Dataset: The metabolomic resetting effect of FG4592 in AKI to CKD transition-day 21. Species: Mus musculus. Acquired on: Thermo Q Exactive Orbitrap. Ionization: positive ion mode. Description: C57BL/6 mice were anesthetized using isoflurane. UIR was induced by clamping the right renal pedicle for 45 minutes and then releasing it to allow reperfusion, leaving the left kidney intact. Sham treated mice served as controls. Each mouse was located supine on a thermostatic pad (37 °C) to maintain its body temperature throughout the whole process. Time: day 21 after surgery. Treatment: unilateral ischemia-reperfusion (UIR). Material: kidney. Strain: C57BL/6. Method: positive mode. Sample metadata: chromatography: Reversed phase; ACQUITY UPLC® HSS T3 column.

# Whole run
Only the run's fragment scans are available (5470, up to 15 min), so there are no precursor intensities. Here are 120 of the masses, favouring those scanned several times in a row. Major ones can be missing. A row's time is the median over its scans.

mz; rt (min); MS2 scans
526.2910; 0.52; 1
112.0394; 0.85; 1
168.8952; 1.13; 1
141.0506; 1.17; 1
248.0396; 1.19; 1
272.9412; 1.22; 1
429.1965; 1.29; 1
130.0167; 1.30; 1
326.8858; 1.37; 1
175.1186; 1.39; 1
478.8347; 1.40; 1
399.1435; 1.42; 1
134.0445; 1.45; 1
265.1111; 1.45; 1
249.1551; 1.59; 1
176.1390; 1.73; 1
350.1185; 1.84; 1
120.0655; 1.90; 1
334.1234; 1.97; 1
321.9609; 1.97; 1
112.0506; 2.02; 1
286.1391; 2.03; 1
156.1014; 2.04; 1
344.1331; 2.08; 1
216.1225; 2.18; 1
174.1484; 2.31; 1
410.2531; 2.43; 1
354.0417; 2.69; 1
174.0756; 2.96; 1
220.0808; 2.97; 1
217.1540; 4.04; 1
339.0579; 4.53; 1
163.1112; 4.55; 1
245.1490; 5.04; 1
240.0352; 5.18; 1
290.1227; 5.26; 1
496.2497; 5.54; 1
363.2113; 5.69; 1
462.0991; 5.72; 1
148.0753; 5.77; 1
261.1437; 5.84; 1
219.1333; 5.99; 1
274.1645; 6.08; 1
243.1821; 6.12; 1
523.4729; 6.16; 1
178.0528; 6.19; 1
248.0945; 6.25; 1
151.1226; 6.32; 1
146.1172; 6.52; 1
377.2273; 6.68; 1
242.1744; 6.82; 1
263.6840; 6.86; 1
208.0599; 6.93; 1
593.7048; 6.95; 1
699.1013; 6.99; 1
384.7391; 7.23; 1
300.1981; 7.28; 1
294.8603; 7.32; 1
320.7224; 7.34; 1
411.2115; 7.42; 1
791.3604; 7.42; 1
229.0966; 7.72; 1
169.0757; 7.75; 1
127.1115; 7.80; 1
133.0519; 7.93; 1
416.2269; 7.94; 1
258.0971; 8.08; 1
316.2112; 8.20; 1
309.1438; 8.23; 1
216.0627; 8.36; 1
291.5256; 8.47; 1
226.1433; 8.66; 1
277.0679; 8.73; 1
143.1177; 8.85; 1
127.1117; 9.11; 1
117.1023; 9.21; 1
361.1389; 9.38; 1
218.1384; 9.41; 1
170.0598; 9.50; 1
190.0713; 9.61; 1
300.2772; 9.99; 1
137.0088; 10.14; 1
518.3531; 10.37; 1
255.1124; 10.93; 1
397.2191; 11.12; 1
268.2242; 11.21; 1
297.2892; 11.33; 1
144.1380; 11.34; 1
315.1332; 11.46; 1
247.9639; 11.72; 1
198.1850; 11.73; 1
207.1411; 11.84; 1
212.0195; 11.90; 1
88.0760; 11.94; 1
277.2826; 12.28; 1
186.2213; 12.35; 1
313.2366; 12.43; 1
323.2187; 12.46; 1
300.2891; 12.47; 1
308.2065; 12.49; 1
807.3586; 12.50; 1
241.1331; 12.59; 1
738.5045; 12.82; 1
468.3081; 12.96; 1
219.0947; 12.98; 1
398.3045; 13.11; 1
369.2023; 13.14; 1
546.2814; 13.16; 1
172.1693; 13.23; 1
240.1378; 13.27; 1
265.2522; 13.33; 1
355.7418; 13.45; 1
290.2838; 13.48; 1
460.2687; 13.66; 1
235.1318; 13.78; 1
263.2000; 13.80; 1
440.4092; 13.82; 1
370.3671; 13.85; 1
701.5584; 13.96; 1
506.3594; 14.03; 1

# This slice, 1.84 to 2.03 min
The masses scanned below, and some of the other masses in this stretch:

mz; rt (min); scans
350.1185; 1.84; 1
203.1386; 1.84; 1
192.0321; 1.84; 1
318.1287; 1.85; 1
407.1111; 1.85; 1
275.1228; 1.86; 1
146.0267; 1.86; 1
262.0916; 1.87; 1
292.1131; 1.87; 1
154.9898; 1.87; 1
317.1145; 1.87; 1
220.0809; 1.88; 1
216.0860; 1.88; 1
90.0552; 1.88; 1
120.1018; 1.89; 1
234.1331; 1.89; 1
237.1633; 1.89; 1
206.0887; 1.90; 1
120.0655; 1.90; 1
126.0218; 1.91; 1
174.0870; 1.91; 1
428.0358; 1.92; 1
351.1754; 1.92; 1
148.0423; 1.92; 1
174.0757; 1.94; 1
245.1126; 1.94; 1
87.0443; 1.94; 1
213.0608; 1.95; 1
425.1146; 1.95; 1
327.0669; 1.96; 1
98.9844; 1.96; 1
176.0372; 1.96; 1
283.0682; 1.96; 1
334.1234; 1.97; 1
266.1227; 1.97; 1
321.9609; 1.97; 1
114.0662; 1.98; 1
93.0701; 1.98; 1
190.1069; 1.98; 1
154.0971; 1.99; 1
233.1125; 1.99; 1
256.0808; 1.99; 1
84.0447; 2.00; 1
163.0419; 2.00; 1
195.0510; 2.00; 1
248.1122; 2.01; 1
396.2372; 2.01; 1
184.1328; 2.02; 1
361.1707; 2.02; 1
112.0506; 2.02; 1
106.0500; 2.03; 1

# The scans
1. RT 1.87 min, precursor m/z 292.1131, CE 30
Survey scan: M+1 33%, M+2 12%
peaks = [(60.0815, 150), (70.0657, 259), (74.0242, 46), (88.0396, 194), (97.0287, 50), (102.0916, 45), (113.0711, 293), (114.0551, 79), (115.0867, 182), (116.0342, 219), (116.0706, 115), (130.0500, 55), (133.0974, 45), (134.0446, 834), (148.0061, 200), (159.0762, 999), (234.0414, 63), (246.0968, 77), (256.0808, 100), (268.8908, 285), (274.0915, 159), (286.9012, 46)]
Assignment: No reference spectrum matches. No confident formula. Low-mass fragments fit 159.0762 C6H11N2O3+, 130.0500 C5H8NO3+, 116.0706 C5H10NO2+, 116.0342 C4H6NO3+, 115.0867 C5H11N2O+, 114.0551 C5H8NO2+, 113.0711 C5H9N2O+, 97.0287 C5H5O2+, 88.0396 C3H6NO2+, 70.0657 C4H8N+, 60.0815 C3H10N+. Possible markers: 70.0657 (proline immonium).

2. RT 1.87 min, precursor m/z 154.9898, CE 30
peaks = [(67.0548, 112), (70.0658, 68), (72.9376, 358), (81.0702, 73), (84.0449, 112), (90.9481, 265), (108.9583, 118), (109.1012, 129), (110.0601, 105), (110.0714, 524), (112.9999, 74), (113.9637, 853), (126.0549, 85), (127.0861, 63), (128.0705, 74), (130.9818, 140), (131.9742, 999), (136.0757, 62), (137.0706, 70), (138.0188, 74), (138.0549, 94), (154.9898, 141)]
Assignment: Reads as iron adduct ion (FeC4H7N2O+). Estimated probability 0.95. The spectrum may be mixed.

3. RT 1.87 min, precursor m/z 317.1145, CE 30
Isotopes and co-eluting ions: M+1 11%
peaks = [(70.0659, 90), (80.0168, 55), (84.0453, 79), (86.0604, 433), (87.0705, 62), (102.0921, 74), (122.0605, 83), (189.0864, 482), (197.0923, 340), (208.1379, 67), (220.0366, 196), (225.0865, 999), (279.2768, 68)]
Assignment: Ion formula C16H22KO4+; adduct and structure open. This ion alone may not settle the call. Much of the strong signal is not assigned to this ion.

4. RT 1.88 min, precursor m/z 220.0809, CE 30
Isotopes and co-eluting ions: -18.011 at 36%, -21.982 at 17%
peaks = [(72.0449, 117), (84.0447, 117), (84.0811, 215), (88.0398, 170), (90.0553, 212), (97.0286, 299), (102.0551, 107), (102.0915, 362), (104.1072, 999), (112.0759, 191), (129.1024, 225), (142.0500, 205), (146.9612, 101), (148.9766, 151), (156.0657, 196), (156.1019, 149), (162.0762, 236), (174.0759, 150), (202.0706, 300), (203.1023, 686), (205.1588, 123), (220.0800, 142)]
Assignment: [M+H]+ of C8H13NO6; best candidate, uncertain: CC(=O)NC1C(=O)OC(CO)C(O)C1O. Estimated probability 0.67.
Ranked candidates: CC(=O)NC1C(=O)OC(CO)C(O)C1O as [M+H]+ (67%); 2-(1-carboxyethylamino)pentanedioic acid, CC(NC(CCC(=O)O)C(=O)O)C(=O)O as [M+H]+ (7%); O=CC(NCC(=O)O)C(O)C(O)C(O)CO as [M+H-H2O]+ (4%); other (22%)
Assigned peaks: m/z 72.0449 C3H6NO+ loss of C5H8O5; m/z 84.0447 C4H6NO+ loss of C4H8O5; m/z 84.0811 C5H10N+ loss of C3H4O6; m/z 88.0398 C3H6NO2+ loss of C5H8O4; m/z 90.0553 C3H8NO2+ loss of C5H6O4; m/z 97.0286 C5H5O2+ loss of C3H9NO4; m/z 102.0551 C4H8NO2+ loss of C4H6O4; m/z 102.0915 C5H12NO+ loss of C3H2O5; m/z 104.1072 C5H14NO+ loss of C3O5; m/z 112.0759 C6H10NO+ loss of C2H4O5; m/z 142.0500 C6H8NO3+ loss of C2H6O3; m/z 156.0657 C7H10NO3+ loss of CH2O2 + H2O; m/z 162.0762 C6H12NO4+ loss of C2H2O2; m/z 174.0759 C7H12NO4+ loss of CH2O2; m/z 202.0706 C8H12NO5+ loss of H2O; m/z 220.0800 C8H14NO6+ (precursor)

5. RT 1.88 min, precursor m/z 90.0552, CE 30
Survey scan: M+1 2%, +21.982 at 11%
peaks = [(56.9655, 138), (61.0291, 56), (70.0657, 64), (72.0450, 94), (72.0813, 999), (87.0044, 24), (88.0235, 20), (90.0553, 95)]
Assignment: Ion formula C3H8NO2+; adduct and structure open. Much of the strong signal is not assigned to this ion.

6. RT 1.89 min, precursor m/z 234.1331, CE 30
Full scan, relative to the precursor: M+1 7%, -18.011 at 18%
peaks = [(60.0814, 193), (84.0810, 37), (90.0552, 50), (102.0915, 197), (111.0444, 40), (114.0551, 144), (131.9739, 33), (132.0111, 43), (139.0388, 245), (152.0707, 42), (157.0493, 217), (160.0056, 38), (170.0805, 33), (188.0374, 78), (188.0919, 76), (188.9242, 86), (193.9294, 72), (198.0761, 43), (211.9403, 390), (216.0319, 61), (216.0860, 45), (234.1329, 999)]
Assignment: Tentative composition C10H20NO5+. A better scan would help confirm this. Estimated probability 0.84.
Ranked candidates for C10H19NO5 [M+H]+: Hopantenic acid, CC(C)(CO)C(O)C(=O)NCCCC(=O)O (14%); COCCOCCOC(=O)C1CC(O)CN1 (6%); COC(OC)C1(O)CC(C(C)C)OC(=O)N1 (3%); other (77%)
Assigned peaks: m/z 60.0814 C3H10N+ loss of C7H10O5; m/z 84.0810 C5H10N+ loss of C5H10O5; m/z 90.0552 C3H8NO2+ loss of C7H12O3; m/z 102.0915 C5H12NO+ loss of C5H8O4; m/z 111.0444 C6H7O2+; m/z 114.0551 C5H8NO2+ loss of C5H12O3; m/z 139.0388 C7H7O3+; m/z 152.0707 C8H10NO2+; m/z 157.0493 C7H9O4+; m/z 170.0805 C8H12NO3+; m/z 188.0919 C8H14NO4+ loss of C2H6O; m/z 234.1329 C10H20NO5+ (precursor)

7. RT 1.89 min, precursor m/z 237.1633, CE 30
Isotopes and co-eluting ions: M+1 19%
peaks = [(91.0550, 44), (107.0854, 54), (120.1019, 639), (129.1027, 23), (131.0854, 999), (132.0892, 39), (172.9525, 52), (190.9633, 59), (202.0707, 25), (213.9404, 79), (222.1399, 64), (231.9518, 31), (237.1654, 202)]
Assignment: Ion formula C18H21+; adduct and structure open. A better scan would help confirm this. Estimated probability 0.92.
Assigned peaks: m/z 91.0550 C7H7+ loss of C11H14; m/z 107.0854 C8H11+ loss of C10H10; m/z 131.0854 C10H11+ loss of C8H10; m/z 237.1654 C18H21+ (precursor)

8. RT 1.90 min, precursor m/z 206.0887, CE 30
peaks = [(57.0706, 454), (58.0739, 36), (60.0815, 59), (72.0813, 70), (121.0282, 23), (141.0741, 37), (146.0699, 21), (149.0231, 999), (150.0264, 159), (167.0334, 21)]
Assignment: Likely formula C12H14O4 ([M+H-H2O]+, ion C12H13O3+). The selected precursor is its M+1 isotope peak. Estimated probability 0.72. The spectrum may be mixed.

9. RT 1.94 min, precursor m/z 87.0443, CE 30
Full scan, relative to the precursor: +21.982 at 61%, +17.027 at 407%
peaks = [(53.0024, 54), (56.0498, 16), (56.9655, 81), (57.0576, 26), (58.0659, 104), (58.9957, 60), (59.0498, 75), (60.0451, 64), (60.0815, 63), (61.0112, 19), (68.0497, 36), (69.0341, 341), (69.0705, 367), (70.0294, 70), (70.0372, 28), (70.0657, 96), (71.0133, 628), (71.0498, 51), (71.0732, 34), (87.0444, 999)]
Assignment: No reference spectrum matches. No confident formula. Precursor loses H2O to 69.0341, CO to 59.0498. Low-mass fragments fit 71.0498 C4H7O+, 71.0133 C3H3O2+, 69.0341 C4H5O+, 59.0498 C3H7O+.

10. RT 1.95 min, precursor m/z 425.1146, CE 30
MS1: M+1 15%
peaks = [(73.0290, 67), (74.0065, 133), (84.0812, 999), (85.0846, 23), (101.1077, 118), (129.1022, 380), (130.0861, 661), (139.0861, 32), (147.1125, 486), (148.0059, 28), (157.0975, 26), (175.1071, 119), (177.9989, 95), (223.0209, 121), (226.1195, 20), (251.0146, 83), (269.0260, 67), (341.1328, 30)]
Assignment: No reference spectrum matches. Candidate ion formulas, none certain: C14H17N8O8+ 0.11. Low-mass fragments fit 147.1125 C6H15N2O2+, 130.0861 C6H12NO2+, 129.1022 C6H13N2O+, 101.1077 C5H13N2+, 84.0812 C5H10N+, 73.0290 C3H5O2+. Possible markers: 84.0812 (lysine or pipecolate immonium).

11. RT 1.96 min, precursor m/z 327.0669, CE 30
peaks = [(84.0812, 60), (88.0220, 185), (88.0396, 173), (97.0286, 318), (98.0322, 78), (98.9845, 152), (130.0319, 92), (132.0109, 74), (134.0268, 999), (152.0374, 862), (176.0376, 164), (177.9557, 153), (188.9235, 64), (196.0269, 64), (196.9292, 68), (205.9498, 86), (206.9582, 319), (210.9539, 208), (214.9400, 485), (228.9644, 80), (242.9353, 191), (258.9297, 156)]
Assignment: Tentative composition C10H19N2O6S2+. A better scan would help confirm this. Estimated probability 0.78.
Assigned peaks: m/z 84.0812 C5H10N+; m/z 88.0220 C3H6NS+; m/z 88.0396 C3H6NO2+; m/z 97.0286 C5H5O2+; m/z 130.0319 C5H8NOS+ loss of C5H11NO5S; m/z 132.0109 C4H6NO2S+ loss of C6H13NO4S; m/z 134.0268 C4H8NO2S+ loss of C6H11NO4S; m/z 152.0374 C4H10NO3S+ loss of C6H9NO3S; m/z 176.0376 C6H10NO3S+ loss of C4H9NO3S; m/z 196.0269 C5H10NO5S+ loss of C5H9NOS

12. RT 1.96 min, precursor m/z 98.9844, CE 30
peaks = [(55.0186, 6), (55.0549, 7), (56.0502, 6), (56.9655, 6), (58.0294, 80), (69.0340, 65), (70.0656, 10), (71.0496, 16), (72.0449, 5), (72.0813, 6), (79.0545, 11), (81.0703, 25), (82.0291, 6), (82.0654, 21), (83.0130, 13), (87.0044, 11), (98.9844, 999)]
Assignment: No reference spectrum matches. No confident formula.

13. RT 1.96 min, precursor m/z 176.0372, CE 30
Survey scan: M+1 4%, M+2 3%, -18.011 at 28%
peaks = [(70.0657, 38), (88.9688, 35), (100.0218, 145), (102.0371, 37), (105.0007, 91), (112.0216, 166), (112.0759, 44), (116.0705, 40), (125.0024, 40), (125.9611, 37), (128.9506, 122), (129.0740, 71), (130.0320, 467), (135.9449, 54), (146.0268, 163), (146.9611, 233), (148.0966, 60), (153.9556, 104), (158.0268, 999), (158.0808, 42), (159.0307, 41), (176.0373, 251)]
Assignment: Tentative composition C6H10NO3S+. Estimated probability 0.56.
Ranked candidates for C6H9NO3S [M+H]+: O=C(O)C1CSC(CCO)=N1 (22%); other (78%)
Assigned peaks: m/z 100.0218 C4H6NS+ loss of C2H4O3; m/z 105.0007 C3H5O2S+ loss of C3H5NO; m/z 112.0216 C5H6NS+ loss of CH2O2 + H2O; m/z 112.0759 C6H10NO+ loss of O2S; m/z 130.0320 C5H8NOS+ loss of CH2O2; m/z 146.0268 C5H8NO2S+ loss of CH2O; m/z 158.0268 C6H8NO2S+ loss of H2O; m/z 176.0373 C6H10NO3S+ (precursor)

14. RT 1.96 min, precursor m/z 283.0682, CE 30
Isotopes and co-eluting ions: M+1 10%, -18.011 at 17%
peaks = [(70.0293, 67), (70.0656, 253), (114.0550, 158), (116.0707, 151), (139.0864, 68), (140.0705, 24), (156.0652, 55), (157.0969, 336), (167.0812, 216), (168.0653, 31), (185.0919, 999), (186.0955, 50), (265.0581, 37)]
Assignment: [M+H]+ of C8H15N2O7P; probably NC(COP(=O)(O)O)C(=O)N1CCCC1C(=O)O or a near isomer. Estimated probability 0.74. Class: Carboxylic acids and derivatives.
Assigned peaks: m/z 70.0293 C3H4NO+; m/z 70.0656 C4H8N+; m/z 114.0550 C5H8NO2+ loss of C3H8NO5P; m/z 116.0707 C5H10NO2+ loss of C3H6NO5P; m/z 139.0864 C7H11N2O+ loss of CH5O6P; m/z 156.0652 C7H10NO3+ loss of CH6NO4P; m/z 157.0969 C7H13N2O2+ loss of CH3O5P; m/z 185.0919 C8H13N2O3+ loss of H3PO4

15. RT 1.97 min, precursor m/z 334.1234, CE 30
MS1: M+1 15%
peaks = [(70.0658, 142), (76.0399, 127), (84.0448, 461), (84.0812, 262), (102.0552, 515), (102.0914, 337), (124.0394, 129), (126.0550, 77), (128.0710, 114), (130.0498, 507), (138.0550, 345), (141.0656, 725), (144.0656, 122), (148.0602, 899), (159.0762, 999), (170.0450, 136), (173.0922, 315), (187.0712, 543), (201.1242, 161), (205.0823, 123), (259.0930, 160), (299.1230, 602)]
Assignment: Tentative composition C12H20N3O8+. Estimated probability 0.59.
Ranked candidates for C12H19N3O8 [M+H]+: Gly-Glu-Glu, NCC(=O)NC(CCC(=O)O)C(=O)NC(CCC(=O)O)C(=O)O (10%); Glu-Gly-Glu, NC(CCC(=O)O)C(=O)NCC(=O)NC(CCC(=O)O)C(=O)O (9%); Ala-Asp-Glu, CC(N)C(=O)NC(CC(=O)O)C(=O)NC(CCC(=O)O)C(=O)O (6%); NC(CCC(=O)NCC(=O)NC(CCC(=O)O)C(=O)O)C(=O)O (in silico) (4%); other (71%)
Assigned peaks: m/z 70.0658 C4H8N+; m/z 76.0399 C2H6NO2+; m/z 84.0448 C4H6NO+; m/z 84.0812 C5H10N+; m/z 102.0552 C4H8NO2+; m/z 102.0914 C5H12NO+; m/z 124.0394 C6H6NO2+; m/z 126.0550 C6H8NO2+; m/z 128.0710 C6H10NO2+; m/z 130.0498 C5H8NO3+; m/z 138.0550 C7H8NO2+ loss of C5H12N2O6; m/z 141.0656 C6H9N2O2+ loss of C6H11NO6; m/z 144.0656 C6H10NO3+ loss of C6H10N2O5; m/z 148.0602 C5H10NO4+ loss of C7H10N2O4; m/z 159.0762 C6H11N2O3+ loss of C6H9NO5; m/z 170.0450 C7H8NO4+ loss of C5H12N2O4; m/z 173.0922 C7H13N2O3+ loss of C5H7NO5; m/z 187.0712 C7H11N2O4+ loss of C5H9NO4; m/z 201.1242 C9H17N2O3+ loss of C3H3NO5; m/z 205.0823 C7H13N2O5+ loss of C5H7NO3; m/z 259.0930 C10H15N2O6+ loss of C2H5NO2

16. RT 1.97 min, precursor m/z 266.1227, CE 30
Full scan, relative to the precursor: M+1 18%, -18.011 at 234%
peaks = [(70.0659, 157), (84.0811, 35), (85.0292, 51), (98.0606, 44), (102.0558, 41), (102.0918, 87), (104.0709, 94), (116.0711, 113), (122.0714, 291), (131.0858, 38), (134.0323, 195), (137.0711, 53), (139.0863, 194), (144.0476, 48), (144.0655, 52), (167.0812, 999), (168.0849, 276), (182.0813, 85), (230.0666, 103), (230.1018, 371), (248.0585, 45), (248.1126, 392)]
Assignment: Ion formula C10H20NO7+; adduct and structure open. This ion alone may not settle the call. Much of the strong signal is not assigned to this ion.

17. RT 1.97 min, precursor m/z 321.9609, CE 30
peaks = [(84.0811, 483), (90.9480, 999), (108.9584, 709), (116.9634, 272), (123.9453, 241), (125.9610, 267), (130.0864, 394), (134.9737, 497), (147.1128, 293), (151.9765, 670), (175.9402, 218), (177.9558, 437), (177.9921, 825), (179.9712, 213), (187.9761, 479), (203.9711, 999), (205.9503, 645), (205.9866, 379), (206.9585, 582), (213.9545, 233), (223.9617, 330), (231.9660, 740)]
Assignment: Reads as inorganic or metal-containing ion. Estimated probability 0.80.

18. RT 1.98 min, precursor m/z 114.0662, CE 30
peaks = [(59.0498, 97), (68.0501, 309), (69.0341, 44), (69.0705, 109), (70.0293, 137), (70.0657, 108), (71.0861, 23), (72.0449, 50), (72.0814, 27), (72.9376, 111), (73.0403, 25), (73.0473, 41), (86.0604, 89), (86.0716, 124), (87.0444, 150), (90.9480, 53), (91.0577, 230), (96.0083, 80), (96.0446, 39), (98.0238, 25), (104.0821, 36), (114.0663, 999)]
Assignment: Tentative composition C4H8N3O+. The call may need more than this one scan. The spectrum may be mixed.

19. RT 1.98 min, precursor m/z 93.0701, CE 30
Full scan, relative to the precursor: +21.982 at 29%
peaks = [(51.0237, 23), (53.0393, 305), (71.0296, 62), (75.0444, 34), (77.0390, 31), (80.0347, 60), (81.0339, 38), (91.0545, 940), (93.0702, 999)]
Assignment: Ion formula C7H9+; adduct and structure open.

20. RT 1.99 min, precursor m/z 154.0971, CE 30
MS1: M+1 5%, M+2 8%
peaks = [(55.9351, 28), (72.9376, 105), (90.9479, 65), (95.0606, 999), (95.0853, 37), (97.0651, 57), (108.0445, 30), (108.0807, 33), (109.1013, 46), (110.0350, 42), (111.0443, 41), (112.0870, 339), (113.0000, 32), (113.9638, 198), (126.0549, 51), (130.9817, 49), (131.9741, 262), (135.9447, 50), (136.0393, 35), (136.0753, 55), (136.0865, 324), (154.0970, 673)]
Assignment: Tentatively N-Acetylhistamine, CC(=O)NCCc1c[nH]cn1 or a related isomer (C7H11N3O, [M+H]+). A better scan would help confirm this. Estimated probability 0.55.
Ranked candidates for C7H11N3O [M+H]+: N-Acetylhistamine, CC(=O)NCCc1c[nH]cn1 (23%); other (77%)
Assigned peaks: m/z 95.0606 C5H7N2+ loss of C2H5NO; m/z 110.0350 C4H4N3O+ loss of C3H8; m/z 112.0870 C5H10N3+ loss of C2H2O; m/z 136.0865 C7H10N3+ loss of H2O; m/z 154.0970 C7H12N3O+ (precursor)

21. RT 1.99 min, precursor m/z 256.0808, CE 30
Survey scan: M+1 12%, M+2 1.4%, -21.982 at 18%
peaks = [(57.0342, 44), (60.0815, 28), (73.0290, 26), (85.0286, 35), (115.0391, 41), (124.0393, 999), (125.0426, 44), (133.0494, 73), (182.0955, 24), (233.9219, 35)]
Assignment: Likely ribosylnicotinic acid, O=C([O-])c1ccc[n+](C2OC(CO)C(O)C2O)c1 (C11H14NO6, [M]+). Estimated probability 0.82. Class: Organooxygen compounds.
Ranked candidates for C11H13NO6 [M]+: ribosylnicotinic acid, O=C([O-])c1ccc[n+](C2OC(CO)C(O)C2O)c1 (82%); other (18%)
Assigned peaks: m/z 57.0342 C3H5O+ loss of C8H9NO5; m/z 115.0391 C5H7O3+ loss of C6H7NO3; m/z 124.0393 C6H6NO2+ (piece *[n+]1cccc(C(=O)[O-])c1); m/z 133.0494 C5H9O4+ (piece *C1OC(CO)C(O)C1O)

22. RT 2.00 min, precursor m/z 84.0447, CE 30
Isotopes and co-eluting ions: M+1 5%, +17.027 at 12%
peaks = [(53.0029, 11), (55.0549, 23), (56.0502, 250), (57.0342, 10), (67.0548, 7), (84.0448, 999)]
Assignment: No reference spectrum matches. Candidate ion formulas, none certain: C4H6NO+ 0.26. Precursor loses CO to 56.0502. Low-mass fragments fit 56.0502 C3H6N+.

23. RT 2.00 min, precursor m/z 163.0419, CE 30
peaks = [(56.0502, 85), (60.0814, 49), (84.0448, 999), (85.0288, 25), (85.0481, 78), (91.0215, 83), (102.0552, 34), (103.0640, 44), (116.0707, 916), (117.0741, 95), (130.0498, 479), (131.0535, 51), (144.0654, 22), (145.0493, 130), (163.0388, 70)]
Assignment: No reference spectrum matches. No confident formula. Low-mass fragments fit 84.0448 C4H6NO+. Possible markers: 84.0448 (glutamate or glutamine fragment). The spectrum may be mixed.

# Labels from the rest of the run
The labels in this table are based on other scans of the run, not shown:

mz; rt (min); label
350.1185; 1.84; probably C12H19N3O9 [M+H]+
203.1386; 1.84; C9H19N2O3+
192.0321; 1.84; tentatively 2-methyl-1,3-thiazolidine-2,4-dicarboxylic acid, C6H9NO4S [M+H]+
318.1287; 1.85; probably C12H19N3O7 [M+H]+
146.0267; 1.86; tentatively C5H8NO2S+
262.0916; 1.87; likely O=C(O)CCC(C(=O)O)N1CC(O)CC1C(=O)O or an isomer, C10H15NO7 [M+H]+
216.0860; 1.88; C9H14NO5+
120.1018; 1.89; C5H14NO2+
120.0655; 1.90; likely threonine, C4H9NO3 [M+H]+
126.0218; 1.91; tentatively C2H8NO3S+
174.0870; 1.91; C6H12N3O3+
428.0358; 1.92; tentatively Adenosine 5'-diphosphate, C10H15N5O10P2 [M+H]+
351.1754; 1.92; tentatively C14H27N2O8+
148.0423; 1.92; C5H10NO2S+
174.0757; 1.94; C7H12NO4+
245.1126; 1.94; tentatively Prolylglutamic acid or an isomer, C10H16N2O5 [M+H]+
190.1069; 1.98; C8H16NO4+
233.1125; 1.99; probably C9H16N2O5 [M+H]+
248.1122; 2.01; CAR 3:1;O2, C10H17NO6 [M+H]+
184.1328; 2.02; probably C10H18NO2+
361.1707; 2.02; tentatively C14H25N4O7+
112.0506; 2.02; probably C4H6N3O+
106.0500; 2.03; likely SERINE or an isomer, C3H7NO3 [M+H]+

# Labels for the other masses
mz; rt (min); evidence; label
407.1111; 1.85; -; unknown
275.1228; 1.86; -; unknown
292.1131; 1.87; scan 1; unknown
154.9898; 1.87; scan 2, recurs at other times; probably an iron adduct ion (perhaps background, or a peak's tail)
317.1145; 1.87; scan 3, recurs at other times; probably C16H22KO4+ (the spectrum may be mixed) (perhaps background, or a peak's tail)
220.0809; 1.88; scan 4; tentatively CC(=O)NC1C(=O)OC(CO)C(O)C1O, C8H13NO6 [M+H]+
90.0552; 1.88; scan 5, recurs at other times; probably C3H8NO2+ (the spectrum may be mixed) (perhaps background, or a peak's tail)
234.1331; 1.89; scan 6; tentatively C10H20NO5+
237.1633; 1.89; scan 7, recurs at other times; probably C18H21+ (perhaps background, or a peak's tail)
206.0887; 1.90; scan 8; perhaps an isotope peak of C12H13O3+
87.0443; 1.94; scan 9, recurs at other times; unknown (perhaps background, or a peak's tail)
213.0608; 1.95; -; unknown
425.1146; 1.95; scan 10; unknown
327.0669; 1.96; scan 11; tentatively C10H19N2O6S2+
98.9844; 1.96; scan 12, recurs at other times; unknown (perhaps background, or a peak's tail)
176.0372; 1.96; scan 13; tentatively C6H10NO3S+
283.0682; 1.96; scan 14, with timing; likely NC(COP(=O)(O)O)C(=O)N1CCCC1C(=O)O or an isomer, C8H15N2O7P [M+H]+, though it may just be [M+K]+ of the molecule that gives 245.1126 (tentatively Prolylglutamic acid or an isomer)
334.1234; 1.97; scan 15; tentatively C12H20N3O8+
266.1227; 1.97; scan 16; probably C10H20NO7+ (the spectrum may be mixed)
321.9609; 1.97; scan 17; probably an inorganic or metal-containing ion
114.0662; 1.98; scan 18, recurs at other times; tentatively C4H8N3O+ (the spectrum may be mixed) (perhaps background, or a peak's tail)
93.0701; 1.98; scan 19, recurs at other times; probably C7H9+ (perhaps background, or a peak's tail)
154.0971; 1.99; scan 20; tentatively N-Acetylhistamine or an isomer, C7H11N3O [M+H]+
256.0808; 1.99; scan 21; likely ribosylnicotinic acid, C11H14NO6 [M]+
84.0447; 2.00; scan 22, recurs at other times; unknown (perhaps background, or a peak's tail)
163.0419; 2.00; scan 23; unknown
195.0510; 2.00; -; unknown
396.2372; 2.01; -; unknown